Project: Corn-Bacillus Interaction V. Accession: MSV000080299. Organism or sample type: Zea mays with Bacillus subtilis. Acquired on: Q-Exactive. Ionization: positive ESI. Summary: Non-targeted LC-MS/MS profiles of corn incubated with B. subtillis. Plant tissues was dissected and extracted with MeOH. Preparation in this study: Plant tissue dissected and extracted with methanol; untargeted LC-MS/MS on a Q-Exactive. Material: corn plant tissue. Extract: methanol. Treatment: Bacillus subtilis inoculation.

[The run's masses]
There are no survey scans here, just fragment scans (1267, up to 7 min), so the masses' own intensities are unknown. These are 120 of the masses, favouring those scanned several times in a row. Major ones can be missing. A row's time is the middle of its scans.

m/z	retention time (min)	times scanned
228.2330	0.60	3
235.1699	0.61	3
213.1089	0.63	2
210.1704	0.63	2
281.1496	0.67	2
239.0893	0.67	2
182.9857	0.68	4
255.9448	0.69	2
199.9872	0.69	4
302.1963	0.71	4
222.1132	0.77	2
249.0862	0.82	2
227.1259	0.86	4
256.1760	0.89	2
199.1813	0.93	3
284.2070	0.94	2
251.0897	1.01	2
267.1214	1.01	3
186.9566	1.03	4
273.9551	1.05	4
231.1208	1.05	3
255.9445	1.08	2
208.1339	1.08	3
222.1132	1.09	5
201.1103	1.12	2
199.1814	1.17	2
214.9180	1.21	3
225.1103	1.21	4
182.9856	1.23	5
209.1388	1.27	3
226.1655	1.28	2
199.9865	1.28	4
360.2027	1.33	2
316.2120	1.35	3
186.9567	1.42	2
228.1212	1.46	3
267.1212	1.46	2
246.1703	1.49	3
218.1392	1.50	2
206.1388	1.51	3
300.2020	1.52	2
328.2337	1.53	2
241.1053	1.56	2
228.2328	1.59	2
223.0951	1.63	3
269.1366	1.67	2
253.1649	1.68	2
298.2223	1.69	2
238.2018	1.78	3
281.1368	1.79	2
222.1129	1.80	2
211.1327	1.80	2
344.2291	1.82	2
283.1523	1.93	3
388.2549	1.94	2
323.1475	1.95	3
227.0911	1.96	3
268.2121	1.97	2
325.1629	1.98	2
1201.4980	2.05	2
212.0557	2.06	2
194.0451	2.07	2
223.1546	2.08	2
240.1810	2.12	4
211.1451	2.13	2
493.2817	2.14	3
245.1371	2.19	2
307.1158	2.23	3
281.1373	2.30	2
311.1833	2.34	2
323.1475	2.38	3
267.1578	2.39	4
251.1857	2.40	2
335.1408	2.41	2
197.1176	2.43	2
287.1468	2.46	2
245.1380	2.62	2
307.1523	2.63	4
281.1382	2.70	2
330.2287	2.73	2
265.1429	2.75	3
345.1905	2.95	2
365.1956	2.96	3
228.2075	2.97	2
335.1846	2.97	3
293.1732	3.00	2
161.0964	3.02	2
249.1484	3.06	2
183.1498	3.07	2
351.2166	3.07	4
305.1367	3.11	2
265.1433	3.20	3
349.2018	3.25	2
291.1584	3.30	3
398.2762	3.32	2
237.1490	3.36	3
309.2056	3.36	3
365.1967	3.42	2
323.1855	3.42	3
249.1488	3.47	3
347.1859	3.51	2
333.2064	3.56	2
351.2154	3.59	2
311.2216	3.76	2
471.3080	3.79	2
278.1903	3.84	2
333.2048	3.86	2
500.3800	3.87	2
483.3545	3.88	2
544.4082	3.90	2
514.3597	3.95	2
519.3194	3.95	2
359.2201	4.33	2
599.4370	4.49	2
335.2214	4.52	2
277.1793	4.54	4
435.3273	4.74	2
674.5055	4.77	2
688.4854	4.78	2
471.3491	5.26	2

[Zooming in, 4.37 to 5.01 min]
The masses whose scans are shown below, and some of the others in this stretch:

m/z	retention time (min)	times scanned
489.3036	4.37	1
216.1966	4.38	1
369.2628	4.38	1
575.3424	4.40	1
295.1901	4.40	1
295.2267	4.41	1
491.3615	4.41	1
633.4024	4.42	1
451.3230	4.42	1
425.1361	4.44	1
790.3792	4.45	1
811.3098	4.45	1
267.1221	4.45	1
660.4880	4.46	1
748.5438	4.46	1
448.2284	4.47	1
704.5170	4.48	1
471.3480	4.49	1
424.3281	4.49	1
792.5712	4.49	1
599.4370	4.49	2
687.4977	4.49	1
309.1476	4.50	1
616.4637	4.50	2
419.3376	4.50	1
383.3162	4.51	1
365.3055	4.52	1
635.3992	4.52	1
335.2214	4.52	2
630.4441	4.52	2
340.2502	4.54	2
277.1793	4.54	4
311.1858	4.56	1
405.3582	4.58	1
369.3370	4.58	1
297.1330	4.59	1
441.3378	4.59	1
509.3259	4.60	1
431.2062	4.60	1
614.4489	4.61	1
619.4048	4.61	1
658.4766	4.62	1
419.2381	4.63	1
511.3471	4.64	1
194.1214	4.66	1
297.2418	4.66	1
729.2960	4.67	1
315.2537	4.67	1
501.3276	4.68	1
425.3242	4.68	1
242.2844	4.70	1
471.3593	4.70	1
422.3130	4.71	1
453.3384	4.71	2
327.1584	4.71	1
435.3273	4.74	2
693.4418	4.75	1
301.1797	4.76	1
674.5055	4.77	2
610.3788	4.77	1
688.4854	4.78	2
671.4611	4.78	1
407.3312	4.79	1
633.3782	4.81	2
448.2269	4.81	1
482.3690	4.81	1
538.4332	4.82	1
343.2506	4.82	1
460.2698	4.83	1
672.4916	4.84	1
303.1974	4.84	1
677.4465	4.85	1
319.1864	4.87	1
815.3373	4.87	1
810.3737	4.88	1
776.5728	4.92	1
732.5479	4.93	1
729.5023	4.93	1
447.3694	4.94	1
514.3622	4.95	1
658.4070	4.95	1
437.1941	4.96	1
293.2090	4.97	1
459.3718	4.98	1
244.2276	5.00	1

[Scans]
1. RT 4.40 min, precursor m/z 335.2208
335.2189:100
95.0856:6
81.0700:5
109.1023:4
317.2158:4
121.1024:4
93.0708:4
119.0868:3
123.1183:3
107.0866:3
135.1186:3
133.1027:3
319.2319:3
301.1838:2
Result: Low-mass fragments fit 95.0856 C7H11+, 81.0700 C6H9+.

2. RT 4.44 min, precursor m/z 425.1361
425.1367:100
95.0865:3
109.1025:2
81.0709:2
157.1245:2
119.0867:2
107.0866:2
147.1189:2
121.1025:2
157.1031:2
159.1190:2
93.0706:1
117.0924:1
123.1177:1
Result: Low-mass fragments fit 93.0706 C7H9+.

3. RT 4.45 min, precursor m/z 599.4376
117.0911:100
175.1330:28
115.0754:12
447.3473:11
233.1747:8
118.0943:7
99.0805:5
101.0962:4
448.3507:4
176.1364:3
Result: Tentatively PPG (10), CC(O)COC(C)COC(C)COC(C)COC(C)COC(C)COC(C)COC(C)COC(C)COC(C)CO (C30H62O11, [M+H]+). Confidence 0.51. Likely class: Organooxygen compounds.
Annotated peaks:
- 99.0805 C6H11O+
- 101.0962 C6H13O+
- 115.0754 C6H11O2+
- 117.0911 C6H13O2+
- 175.1330 C9H19O3+
- 233.1747 C12H25O4+
Structure candidates for C30H62O11 [M+H]+, most likely first:
- 51% PPG (10), CC(O)COC(C)COC(C)COC(C)COC(C)COC(C)COC(C)COC(C)COC(C)COC(C)CO
- 9% CC(O)COC(C)COC(C)COC(C)COC(C)COCC(C)OCC(C)OCC(C)OCC(C)OCC(C)O
- 40% something else

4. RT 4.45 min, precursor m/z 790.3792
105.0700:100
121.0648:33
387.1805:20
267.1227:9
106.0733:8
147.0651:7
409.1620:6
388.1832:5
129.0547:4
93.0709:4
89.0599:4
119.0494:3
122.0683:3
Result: Best ion formula, uncertain: C44H56NO12+. This ion alone may not settle the call. Confidence 0.70.
Annotated peaks:
- 93.0709 C7H9+
- 105.0700 C8H9+
- 121.0648 C8H9O+
- 129.0547 C6H9O3+
- 147.0651 C6H11O4+
- 267.1227 C14H19O5+
- 387.1805 C22H27O6+

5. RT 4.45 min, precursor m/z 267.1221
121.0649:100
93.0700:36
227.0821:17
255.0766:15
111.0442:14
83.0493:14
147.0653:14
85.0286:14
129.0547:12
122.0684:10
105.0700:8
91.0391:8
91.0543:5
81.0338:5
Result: Ion formula C14H19O5+; adduct and structure open. Confidence 0.99.
Annotated peaks:
- 81.0338 C5H5O+
- 83.0493 C5H7O+
- 85.0286 C4H5O2+
- 91.0391 C3H7O3+
- 91.0543 C7H7+
- 93.0700 C7H9+
- 105.0700 C8H9+
- 111.0442 C6H7O2+
- 121.0649 C8H9O+
- 129.0547 C6H9O3+
- 147.0653 C6H11O4+

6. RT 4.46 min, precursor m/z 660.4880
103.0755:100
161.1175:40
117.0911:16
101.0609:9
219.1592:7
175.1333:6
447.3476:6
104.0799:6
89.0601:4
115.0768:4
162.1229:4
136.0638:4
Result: Likely formula C32H66O12 ([M+NH4]+, ion C32H70NO12+). Confidence 0.90.
Annotated peaks:
- 89.0601 C4H9O2+
- 103.0755 C5H11O2+
- 117.0911 C6H13O2+
- 161.1175 C8H17O3+
- 175.1333 C9H19O3+
- 219.1592 C11H23O4+
Structure candidates for C32H66O12 [M+NH4]+, most likely first:
- 8% CC(O)COC(C)COC(C)COC(C)COC(C)COC(C)COC(C)COC(C)COC(C)COC(C)COCCO (in silico)
- 4% CC(CO)OCC(C)OCC(C)OCC(C)OCC(C)OCC(C)OCC(C)OCC(C)OCC(C)OCC(C)OCCO (in silico)
- 4% CCOCC(O)COC(C)COC(C)COC(C)COC(C)COC(C)COC(C)COC(C)COC(C)COC(C)CO
- 3% COCCOCCOC(C)COC(C)COC(C)COC(C)COC(C)COC(C)COC(C)COC(C)COCCOC (in silico)
- 81% something else

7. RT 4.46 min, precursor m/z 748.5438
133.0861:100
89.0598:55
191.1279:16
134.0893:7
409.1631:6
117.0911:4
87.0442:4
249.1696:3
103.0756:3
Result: Best ion formula, uncertain: C36H78NO14+. Confidence 0.53. Likely class: Organooxygen compounds.
Annotated peaks:
- 87.0442 C4H7O2+
- 89.0598 C4H9O2+
- 117.0911 C6H13O2+
- 133.0861 C6H13O3+
- 191.1279 C9H19O4+

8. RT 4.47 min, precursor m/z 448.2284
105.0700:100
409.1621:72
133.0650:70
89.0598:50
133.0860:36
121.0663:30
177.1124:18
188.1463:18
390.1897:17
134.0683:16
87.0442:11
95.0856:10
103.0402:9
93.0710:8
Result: Low-mass fragments fit 133.0860 C6H13O3+, 105.0700 C8H9+, 95.0856 C7H11+, 89.0598 C4H9O2+, 87.0442 C4H7O2+. Commonly read as 133.0860 (polyethylene glycol unit), 89.0598 (polyethylene glycol unit), though other structures fit.

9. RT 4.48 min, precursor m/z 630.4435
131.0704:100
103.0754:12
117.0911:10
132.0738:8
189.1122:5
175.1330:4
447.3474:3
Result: Likely formula C30H60O12 ([M+NH4]+, ion C30H64NO12+). Confidence 0.96.
Annotated peaks:
- 103.0754 C5H11O2+
- 117.0911 C6H13O2+
- 131.0704 C6H11O3+
- 189.1122 C9H17O4+
Structure candidates for C30H60O12 [M+NH4]+, most likely first:
- 9% CC(O)COC(C)COC(C)COC(C)COC(C)COC(C)COC(C)COC(C)COC(C)COC(C)C(=O)O (in silico)
- 6% CC(O)COC(C)COC(C)COC(C)COC(C)COC(C)COC(C)COC(C)COC(C)COCCC(=O)O
- 85% something else

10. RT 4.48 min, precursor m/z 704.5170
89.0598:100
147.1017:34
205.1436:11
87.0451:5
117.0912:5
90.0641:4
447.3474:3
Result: Likely formula C34H70O13 ([M+NH4]+, ion C34H74NO13+). Confidence 0.95. Likely class: Organooxygen compounds.
Annotated peaks:
- 87.0451 C4H7O2+
- 89.0598 C4H9O2+
- 117.0912 C6H13O2+
- 147.1017 C7H15O3+
- 205.1436 C10H21O4+

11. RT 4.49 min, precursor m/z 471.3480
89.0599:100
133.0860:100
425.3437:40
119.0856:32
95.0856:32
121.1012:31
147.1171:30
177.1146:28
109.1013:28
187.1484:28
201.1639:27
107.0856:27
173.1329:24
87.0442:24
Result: Likely formula C30H46O4 ([M+H]+, ion C30H47O4+). Confidence 0.96.
Annotated peaks:
- 87.0442 C4H7O2+
- 95.0856 C7H11+
- 107.0856 C8H11+
- 109.1013 C8H13+
- 119.0856 C9H11+
- 121.1012 C9H13+
- 147.1171 C11H15+
- 173.1329 C13H17+
- 187.1484 C14H19+
- 201.1639 C15H21+
- 425.3437 C29H45O2+ (CH2O2 lost)

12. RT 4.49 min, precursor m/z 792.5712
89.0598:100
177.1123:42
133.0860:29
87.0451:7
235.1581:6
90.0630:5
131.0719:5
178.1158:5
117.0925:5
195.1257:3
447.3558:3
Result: Low-mass fragments fit 133.0860 C6H13O3+, 89.0598 C4H9O2+. Commonly read as 133.0860 (polyethylene glycol unit), 89.0598 (polyethylene glycol unit), though other structures fit.

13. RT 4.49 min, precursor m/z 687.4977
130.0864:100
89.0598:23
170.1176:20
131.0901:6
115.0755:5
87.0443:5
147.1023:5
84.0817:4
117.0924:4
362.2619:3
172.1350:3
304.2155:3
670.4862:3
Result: Ion formula C38H72O8P+; adduct and structure open. This scan alone may not settle the call. Much of the strong signal is not assigned to this ion.

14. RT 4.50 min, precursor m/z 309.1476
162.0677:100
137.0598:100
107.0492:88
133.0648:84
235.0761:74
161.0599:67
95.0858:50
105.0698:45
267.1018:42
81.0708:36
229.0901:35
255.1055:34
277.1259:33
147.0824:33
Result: Low-mass fragments fit 107.0492 C7H7O+, 105.0698 C8H9+, 95.0858 C7H11+. Formula candidates: C20H21O3+, score 0.22.

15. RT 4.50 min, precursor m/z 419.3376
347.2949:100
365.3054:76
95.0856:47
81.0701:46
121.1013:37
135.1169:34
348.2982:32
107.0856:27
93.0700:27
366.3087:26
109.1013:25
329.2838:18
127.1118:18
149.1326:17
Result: Precursor loses 3 H2O to 365.3054. Formula candidates: C23H47O6+, score 0.73. If right, neutral C23H46O6, [M+H]+. Under C23H47O6+: assigned ions: 365.3054 C23H41O3+, 347.2949 C23H39O2+, 329.2838 C23H37O+, 149.1326 C11H17+, 135.1169 C10H15+, 127.1118 C8H15O+, 121.1013 C9H13+, 109.1013 C8H13+, 107.0856 C8H11+, 95.0856 C7H11+, 93.0700 C7H9+, 81.0701 C6H9+.

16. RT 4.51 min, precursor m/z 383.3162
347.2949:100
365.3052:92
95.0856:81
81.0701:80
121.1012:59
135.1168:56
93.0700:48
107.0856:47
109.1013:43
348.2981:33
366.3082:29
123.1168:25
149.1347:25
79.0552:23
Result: Likely formula C23H42O4 ([M+H]+, ion C23H43O4+). Confidence 0.88.
Annotated peaks:
- 79.0552 C6H7+
- 81.0701 C6H9+
- 93.0700 C7H9+
- 95.0856 C7H11+
- 107.0856 C8H11+
- 109.1013 C8H13+
- 121.1012 C9H13+
- 123.1168 C9H15+
- 135.1168 C10H15+
- 347.2949 C23H39O2+ (2 H2O lost)
- 365.3052 C23H41O3+ (H2O lost)

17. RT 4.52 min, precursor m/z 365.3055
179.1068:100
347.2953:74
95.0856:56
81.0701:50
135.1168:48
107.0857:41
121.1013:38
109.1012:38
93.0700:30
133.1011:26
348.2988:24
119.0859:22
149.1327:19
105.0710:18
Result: Appears at about the same time as scan 16, and together they fit one molecule, C23H42O4, as [M+H]+ there and [M+H-H2O]+ here. So this ion is probably C23H41O3+.
Annotated peaks:
- 81.0701 C6H9+
- 93.0700 C7H9+
- 95.0856 C7H11+
- 107.0857 C8H11+
- 109.1012 C8H13+
- 119.0859 C9H11+
- 121.1013 C9H13+
- 133.1011 C10H13+
- 135.1168 C10H15+
- 149.1327 C11H17+
- 179.1068 C11H15O2+
- 347.2953 C23H39O2+ (H2O lost)

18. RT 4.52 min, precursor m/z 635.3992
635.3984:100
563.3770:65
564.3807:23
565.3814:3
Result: Comes out with scan 9, and the two masses fit one molecule, C30H60O12, as [M+NH4]+ there and [M+Na]+ here. That would make the ion C30H60NaO12+.

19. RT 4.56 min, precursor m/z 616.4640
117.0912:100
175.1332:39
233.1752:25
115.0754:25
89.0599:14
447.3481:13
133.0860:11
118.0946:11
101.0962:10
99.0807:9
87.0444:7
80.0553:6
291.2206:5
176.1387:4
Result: Elutes with scan 3, and together they fit one molecule, C30H62O11, as [M+H]+ there and [M+NH4]+ here. PPG (10), CC(O)COC(C)COC(C)COC(C)COC(C)COC(C)COC(C)COC(C)COC(C)COC(C)CO or a close isomer (C30H62O11, [M+NH4]+). Confidence 0.92.
Annotated peaks:
- 87.0444 C4H7O2+
- 89.0599 C4H9O2+
- 99.0807 C6H11O+
- 101.0962 C6H13O+
- 115.0754 C6H11O2+
- 117.0912 C6H13O2+
- 133.0860 C6H13O3+
- 175.1332 C9H19O3+
- 233.1752 C12H25O4+
Structure candidates for C30H62O11 [M+NH4]+, most likely first:
- 46% PPG (10), CC(O)COC(C)COC(C)COC(C)COC(C)COC(C)COC(C)COC(C)COC(C)COC(C)CO
- 10% CC(O)COC(C)COC(C)COC(C)COC(C)COCC(C)OCC(C)OCC(C)OCC(C)OCC(C)O
- 44% something else

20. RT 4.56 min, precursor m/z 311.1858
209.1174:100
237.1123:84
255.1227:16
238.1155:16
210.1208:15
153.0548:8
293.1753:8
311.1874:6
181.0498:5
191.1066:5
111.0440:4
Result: Likely formula C17H26O5 ([M+H]+, ion C17H27O5+). Confidence 0.87.
Annotated peaks:
- 111.0440 C6H7O2+
- 153.0548 C8H9O3+
- 181.0498 C9H9O4+
- 191.1066 C12H15O2+
- 209.1174 C12H17O3+
- 237.1123 C13H17O4+ (C4H10O lost)
- 255.1227 C13H19O5+ (C4H8 lost)
- 293.1753 C17H25O4+ (H2O lost)
- 311.1874 C17H27O5+ precursor

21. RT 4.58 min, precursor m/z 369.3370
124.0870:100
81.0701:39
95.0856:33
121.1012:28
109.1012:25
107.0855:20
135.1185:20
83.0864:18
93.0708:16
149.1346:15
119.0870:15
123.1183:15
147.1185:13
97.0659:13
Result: Best ion formula, uncertain: C23H45O3+.

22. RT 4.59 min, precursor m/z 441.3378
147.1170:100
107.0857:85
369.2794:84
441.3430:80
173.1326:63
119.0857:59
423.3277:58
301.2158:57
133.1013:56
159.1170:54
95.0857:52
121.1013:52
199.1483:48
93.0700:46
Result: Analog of 9-acetyl-17-hydroxy-10,14-dimethyl-20-oxahexacyclo[11.9.0.0<2,10>.0<4,9>.0<14, 19>.0<19,21>]docosane (CC(=O)C12CCCCC1CC1C3CC4OC45CC(O)CCC5(C)C3CCC12C); mass difference +54.0470, +C4H6. That gives C29H44O3 ([M+H]+). Treat the relationship as a lead only.
Annotated peaks:
- 93.0700 C7H9+
- 95.0857 C7H11+
- 107.0857 C8H11+
- 119.0857 C9H11+
- 121.1013 C9H13+
- 133.1013 C10H13+
- 147.1170 C11H15+
- 159.1170 C12H15+
- 173.1326 C13H17+
- 199.1483 C15H19+
- 369.2794 C25H37O2+ (C4H8O lost)
- 423.3277 C29H43O2+ (H2O lost)

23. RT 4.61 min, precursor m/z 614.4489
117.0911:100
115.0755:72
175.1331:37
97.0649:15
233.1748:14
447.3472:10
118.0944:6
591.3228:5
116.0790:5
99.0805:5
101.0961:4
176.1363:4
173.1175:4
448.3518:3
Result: Likely formula C30H60O11 ([M+NH4]+, ion C30H64NO11+). Confidence 0.95. Likely class: Organooxygen compounds.
Annotated peaks:
- 97.0649 C6H9O+
- 99.0805 C6H11O+
- 101.0961 C6H13O+
- 115.0755 C6H11O2+
- 117.0911 C6H13O2+
- 175.1331 C9H19O3+
- 233.1748 C12H25O4+
Structure candidates for C30H60O11 [M+NH4]+, most likely first:
- 14% CC(O)COC(C)COC(C)COC(C)COC(C)COC(C)COC(C)COC(C)COC(C)COCC1CO1 (in silico)
- 3% CC(CO)OCC(C)OCC(C)OCC(C)OCC(C)OCC(C)OCC(C)OCC(C)OCC(C)OCC1CO1 (in silico)
- 83% something else

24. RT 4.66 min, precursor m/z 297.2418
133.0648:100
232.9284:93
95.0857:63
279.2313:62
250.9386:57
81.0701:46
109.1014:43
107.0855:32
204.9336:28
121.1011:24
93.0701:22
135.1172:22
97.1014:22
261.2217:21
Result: Ion formula C18H33O3+; adduct and structure open. Confidence 1.00.
Annotated peaks:
- 81.0701 C6H9+
- 93.0701 C7H9+
- 95.0857 C7H11+
- 97.1014 C7H13+
- 107.0855 C8H11+
- 109.1014 C8H13+
- 121.1011 C9H13+
- 133.0648 C9H9O+
- 135.1172 C10H15+
- 261.2217 C18H29O+ (2 H2O lost)
- 279.2313 C18H31O2+ (H2O lost)

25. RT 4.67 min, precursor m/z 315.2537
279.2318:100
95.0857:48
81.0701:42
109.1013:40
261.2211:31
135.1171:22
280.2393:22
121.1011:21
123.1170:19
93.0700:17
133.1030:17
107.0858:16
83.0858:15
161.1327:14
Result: Likely formula C18H34O4 ([M+H]+, ion C18H35O4+). Confidence 0.80.
Annotated peaks:
- 81.0701 C6H9+
- 83.0858 C6H11+
- 93.0700 C7H9+
- 95.0857 C7H11+
- 107.0858 C8H11+
- 109.1013 C8H13+
- 121.1011 C9H13+
- 123.1170 C9H15+
- 135.1171 C10H15+
- 161.1327 C12H17+
- 261.2211 C18H29O+ (3 H2O lost)
- 279.2318 C18H31O2+ (2 H2O lost)
Structure candidates for C18H34O4 [M+H]+, most likely first:
- 10% 18-hydroxy-(9,10)-epoxy-octadecanoate, O=C(O)CCCCCCCC1OC1CCCCCCCCO
- 90% something else

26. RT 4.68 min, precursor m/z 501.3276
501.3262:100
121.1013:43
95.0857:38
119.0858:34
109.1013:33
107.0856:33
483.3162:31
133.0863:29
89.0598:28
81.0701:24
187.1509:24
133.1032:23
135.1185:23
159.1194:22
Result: Precursor loses H2O to 483.3162. Low-mass fragments fit 133.0863 C6H13O3+, 121.1013 C9H13+, 119.0858 C9H11+, 109.1013 C8H13+, 107.0856 C8H11+, 95.0857 C7H11+, 89.0598 C4H9O2+, 81.0701 C6H9+. Commonly read as 133.0863 (polyethylene glycol unit), 89.0598 (polyethylene glycol unit), though other structures fit.

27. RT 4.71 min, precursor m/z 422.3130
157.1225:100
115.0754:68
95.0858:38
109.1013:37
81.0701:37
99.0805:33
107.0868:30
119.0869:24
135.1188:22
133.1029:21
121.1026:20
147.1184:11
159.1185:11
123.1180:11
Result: Best ion formula, uncertain: C21H44NO7+. Confidence 0.64.
Annotated peaks:
- 81.0701 C6H9+
- 95.0858 C7H11+
- 99.0805 C6H11O+
- 109.1013 C8H13+
- 115.0754 C6H11O2+
- 157.1225 C9H17O2+

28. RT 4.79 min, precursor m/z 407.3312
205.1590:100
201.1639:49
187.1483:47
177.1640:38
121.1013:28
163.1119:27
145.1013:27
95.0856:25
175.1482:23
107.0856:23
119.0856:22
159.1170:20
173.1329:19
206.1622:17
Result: Ion formula C29H43O+; adduct and structure open. Confidence 0.97.
Annotated peaks:
- 95.0856 C7H11+
- 107.0856 C8H11+
- 119.0856 C9H11+
- 121.1013 C9H13+
- 145.1013 C11H13+
- 159.1170 C12H15+
- 163.1119 C11H15O+
- 173.1329 C13H17+
- 175.1482 C13H19+
- 177.1640 C13H21+
- 187.1483 C14H19+
- 201.1639 C15H21+
- 205.1590 C14H21O+

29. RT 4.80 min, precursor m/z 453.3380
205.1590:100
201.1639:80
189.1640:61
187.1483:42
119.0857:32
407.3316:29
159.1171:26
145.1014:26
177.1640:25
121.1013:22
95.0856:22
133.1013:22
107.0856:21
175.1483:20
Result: Ion formula C30H45O3+; adduct and structure open. Confidence 1.00. Likely class: Prenol lipids.
Annotated peaks:
- 95.0856 C7H11+
- 107.0856 C8H11+
- 119.0857 C9H11+
- 121.1013 C9H13+
- 133.1013 C10H13+
- 145.1014 C11H13+
- 159.1171 C12H15+
- 175.1483 C13H19+
- 177.1640 C13H21+
- 187.1483 C14H19+
- 189.1640 C14H21+
- 201.1639 C15H21+
- 205.1590 C14H21O+
- 407.3316 C29H43O+ (CH2O2 lost)

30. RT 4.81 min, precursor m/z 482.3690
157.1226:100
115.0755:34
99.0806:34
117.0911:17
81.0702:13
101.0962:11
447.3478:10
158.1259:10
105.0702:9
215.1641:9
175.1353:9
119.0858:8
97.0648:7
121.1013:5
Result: Likely formula C24H48O8 ([M+NH4]+, ion C24H52NO8+). Confidence 0.93.
Annotated peaks:
- 81.0702 C6H9+
- 97.0648 C6H9O+
- 99.0806 C6H11O+
- 101.0962 C6H13O+
- 105.0702 C8H9+
- 115.0755 C6H11O2+
- 117.0911 C6H13O2+
- 119.0858 C9H11+
- 121.1013 C9H13+
- 157.1226 C9H17O2+
- 215.1641 C12H23O3+

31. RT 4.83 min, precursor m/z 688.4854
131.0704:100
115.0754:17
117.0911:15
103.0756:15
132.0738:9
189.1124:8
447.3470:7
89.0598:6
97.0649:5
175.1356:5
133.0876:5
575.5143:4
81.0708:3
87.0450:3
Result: Likely formula C33H66O13 ([M+NH4]+, ion C33H70NO13+). Confidence 0.94.
Annotated peaks:
- 89.0598 C4H9O2+
- 97.0649 C6H9O+
- 103.0756 C5H11O2+
- 115.0754 C6H11O2+
- 117.0911 C6H13O2+
- 131.0704 C6H11O3+
- 189.1124 C9H17O4+
Structure candidates for C33H66O13 [M+NH4]+, most likely first:
- 12% CC(O)COC(C)COC(C)COC(C)COC(C)COC(C)COC(C)COC(C)COC(C)COC(C)COC(C)C(=O)O (in silico)
- 6% CC(O)COC(C)COC(C)COC(C)COC(C)COC(C)COC(C)COC(C)COC(C)COC(C)COCCC(=O)O
- 82% something else

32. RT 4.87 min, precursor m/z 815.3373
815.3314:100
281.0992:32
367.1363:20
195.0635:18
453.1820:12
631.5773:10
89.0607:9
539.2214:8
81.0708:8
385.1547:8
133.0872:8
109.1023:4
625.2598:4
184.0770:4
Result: No annotation.

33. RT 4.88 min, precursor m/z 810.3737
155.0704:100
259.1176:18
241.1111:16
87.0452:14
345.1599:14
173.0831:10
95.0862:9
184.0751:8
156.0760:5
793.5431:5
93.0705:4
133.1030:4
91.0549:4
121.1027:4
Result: Likely CC(O)CC(=O)OC(C)CC(=O)OC(C)CC(=O)OC(C)CC(=O)OC(C)CC(=O)OC(C)CC(=O)OC(C)CC(=O)OC(C)CC(=O)OC(C)CC(=O)O (C36H56O19, [M+NH4]+). Confidence 0.72.
Annotated peaks:
- 93.0705 C7H9+
- 95.0862 C7H11+
- 155.0704 C8H11O3+
- 173.0831 C11H11NO+•
- 184.0751 C12H10NO+
- 241.1111 C15H15NO2+•
- 259.1176 C12H19O6+
Structure candidates for C36H56O19 [M+NH4]+, most likely first:
- 72% CC(O)CC(=O)OC(C)CC(=O)OC(C)CC(=O)OC(C)CC(=O)OC(C)CC(=O)OC(C)CC(=O)OC(C)CC(=O)OC(C)CC(=O)OC(C)CC(=O)O
- 28% something else

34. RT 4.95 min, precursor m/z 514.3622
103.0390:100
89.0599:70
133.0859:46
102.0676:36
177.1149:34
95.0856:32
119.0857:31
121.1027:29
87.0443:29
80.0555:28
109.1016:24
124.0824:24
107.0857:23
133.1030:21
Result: Low-mass fragments fit 133.0859 C6H13O3+, 119.0857 C9H11+, 109.1016 C8H13+, 107.0857 C8H11+, 103.0390 C4H7O3+, 95.0856 C7H11+, 89.0599 C4H9O2+, 87.0443 C4H7O2+. Commonly read as 133.0859 (polyethylene glycol unit), 89.0599 (polyethylene glycol unit), though other structures fit.

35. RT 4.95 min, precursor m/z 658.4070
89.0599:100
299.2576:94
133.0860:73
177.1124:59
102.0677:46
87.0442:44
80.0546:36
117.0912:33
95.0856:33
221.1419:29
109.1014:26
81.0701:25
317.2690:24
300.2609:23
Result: Low-mass fragments fit 133.0860 C6H13O3+, 117.0912 C6H13O2+, 109.1014 C8H13+, 95.0856 C7H11+, 89.0599 C4H9O2+, 87.0442 C4H7O2+, 81.0701 C6H9+. Commonly read as 133.0860 (polyethylene glycol unit), 89.0599 (polyethylene glycol unit), though other structures fit.

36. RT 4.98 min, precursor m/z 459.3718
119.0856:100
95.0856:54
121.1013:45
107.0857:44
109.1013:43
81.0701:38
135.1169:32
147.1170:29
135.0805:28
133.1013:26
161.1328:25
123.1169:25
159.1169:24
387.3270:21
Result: Low-mass fragments fit 161.1328 C12H17+, 159.1169 C12H15+, 147.1170 C11H15+, 135.1169 C10H15+, 135.0805 C9H11O+, 133.1013 C10H13+, 123.1169 C9H15+, 121.1013 C9H13+, 119.0856 C9H11+, 109.1013 C8H13+, 107.0857 C8H11+, 95.0856 C7H11+, 81.0701 C6H9+.

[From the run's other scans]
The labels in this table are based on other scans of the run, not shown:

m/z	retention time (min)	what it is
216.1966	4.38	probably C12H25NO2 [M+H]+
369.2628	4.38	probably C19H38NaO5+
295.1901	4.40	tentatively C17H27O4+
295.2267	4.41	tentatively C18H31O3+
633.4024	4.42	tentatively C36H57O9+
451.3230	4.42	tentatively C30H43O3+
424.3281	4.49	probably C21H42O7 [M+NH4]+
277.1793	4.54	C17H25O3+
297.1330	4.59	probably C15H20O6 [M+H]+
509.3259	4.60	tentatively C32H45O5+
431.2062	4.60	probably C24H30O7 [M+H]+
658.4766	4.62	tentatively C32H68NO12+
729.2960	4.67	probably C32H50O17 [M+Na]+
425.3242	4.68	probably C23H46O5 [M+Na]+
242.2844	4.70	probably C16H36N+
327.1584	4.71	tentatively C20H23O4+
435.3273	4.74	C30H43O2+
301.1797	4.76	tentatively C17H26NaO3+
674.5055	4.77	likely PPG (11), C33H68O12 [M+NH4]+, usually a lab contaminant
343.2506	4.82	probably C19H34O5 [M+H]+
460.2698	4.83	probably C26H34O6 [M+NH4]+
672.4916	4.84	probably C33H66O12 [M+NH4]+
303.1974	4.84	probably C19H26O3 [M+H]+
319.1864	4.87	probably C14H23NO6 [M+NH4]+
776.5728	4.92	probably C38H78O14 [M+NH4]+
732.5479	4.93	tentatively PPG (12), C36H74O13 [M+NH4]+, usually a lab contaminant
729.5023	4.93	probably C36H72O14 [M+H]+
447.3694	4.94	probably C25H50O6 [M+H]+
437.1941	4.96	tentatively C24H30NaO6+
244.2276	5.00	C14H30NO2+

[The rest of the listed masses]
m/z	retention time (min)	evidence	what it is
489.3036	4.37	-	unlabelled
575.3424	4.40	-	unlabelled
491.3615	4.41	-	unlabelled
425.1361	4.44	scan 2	unlabelled
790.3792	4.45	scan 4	tentatively C44H56NO12+
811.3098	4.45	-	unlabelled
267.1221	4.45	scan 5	C14H19O5+
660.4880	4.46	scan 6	probably C32H66O12 [M+NH4]+
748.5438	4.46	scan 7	tentatively C36H78NO14+
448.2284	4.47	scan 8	unlabelled
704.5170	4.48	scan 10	probably C34H70O13 [M+NH4]+
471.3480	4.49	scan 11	probably C30H46O4 [M+H]+
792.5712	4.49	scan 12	unlabelled
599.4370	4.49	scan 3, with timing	probably [M+H]+ of the molecule that gives 616.4637 (PPG (10) or an isomer), usually a lab contaminant
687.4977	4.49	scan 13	probably C38H72O8P+ (the spectrum may be mixed)
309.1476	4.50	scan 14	unlabelled
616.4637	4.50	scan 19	PPG (10) or an isomer, C30H62O11 [M+NH4]+, usually a lab contaminant
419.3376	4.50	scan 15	unlabelled
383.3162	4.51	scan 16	probably C23H42O4 [M+H]+
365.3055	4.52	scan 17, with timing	probably [M+H-H2O]+ of the molecule that gives 383.3162 (C23H42O4)
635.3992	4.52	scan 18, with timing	probably [M+Na]+ of the molecule that gives 630.4441 (C30H60O12)
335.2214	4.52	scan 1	unlabelled
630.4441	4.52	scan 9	probably C30H60O12 [M+NH4]+
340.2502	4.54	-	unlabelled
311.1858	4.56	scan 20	probably C17H26O5 [M+H]+
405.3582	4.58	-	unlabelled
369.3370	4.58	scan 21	tentatively C23H45O3+
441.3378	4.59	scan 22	probably C29H44O3 [M+H]+
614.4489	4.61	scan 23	probably C30H60O11 [M+NH4]+
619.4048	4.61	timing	probably [M+Na]+ of the molecule that gives 614.4489 (C30H60O11)
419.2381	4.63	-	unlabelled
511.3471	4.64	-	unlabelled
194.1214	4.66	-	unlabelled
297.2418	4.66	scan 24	C18H33O3+
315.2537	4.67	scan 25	probably C18H34O4 [M+H]+
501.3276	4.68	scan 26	unlabelled
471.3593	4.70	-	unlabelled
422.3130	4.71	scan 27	tentatively C21H44NO7+
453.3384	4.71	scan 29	C30H45O3+
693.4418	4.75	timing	probably [M+Na]+ of the molecule that gives 688.4854 (C33H66O13)
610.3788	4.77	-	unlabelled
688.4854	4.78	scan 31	probably C33H66O13 [M+NH4]+
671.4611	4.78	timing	probably [M+H]+ of the molecule that gives 688.4854 (C33H66O13)
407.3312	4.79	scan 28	C29H43O+
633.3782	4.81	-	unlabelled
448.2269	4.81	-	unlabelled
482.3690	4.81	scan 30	probably C24H48O8 [M+NH4]+
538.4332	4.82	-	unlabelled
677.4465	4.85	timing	probably [M+Na]+ of the molecule that gives 672.4916 (C33H66O12)
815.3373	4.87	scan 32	unlabelled
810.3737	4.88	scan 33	likely CC(O)CC(=O)OC(C)CC(=O)OC(C)CC(=O)OC(C)CC(=O)OC(C)CC(=O)OC(C)CC(=O)OC(C)CC(=O)OC(C)CC(=O)OC(C)CC(=O)O, C36H56O19 [M+NH4]+, usually a lab contaminant
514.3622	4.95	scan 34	unlabelled
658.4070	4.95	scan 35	unlabelled
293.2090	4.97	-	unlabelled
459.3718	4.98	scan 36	unlabelled

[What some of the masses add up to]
- At 4.50 min, 2 masses probably come from one molecule, PPG (10) or an isomer (C30H62O11), usually a lab contaminant: 616.4637 [M+NH4]+ and 599.4370 [M+H]+.
- At 4.51 min, 2 masses probably come from one molecule, C23H42O4: 383.3162 [M+H]+ and 365.3055 [M+H-H2O]+.
- At 4.52 min, 2 masses probably come from one molecule, C30H60O12: 630.4441 [M+NH4]+ and 635.3992 [M+Na]+.
- At 4.61 min, 2 masses probably come from one molecule, C30H60O11: 614.4489 [M+NH4]+ and 619.4048 [M+Na]+.
- At 4.78 min, 3 masses probably come from one molecule, C33H66O13: 688.4854 [M+NH4]+, 671.4611 [M+H]+ and 693.4418 [M+Na]+.
- At 4.84 min, 2 masses probably come from one molecule, C33H66O12: 672.4916 [M+NH4]+ and 677.4465 [M+Na]+.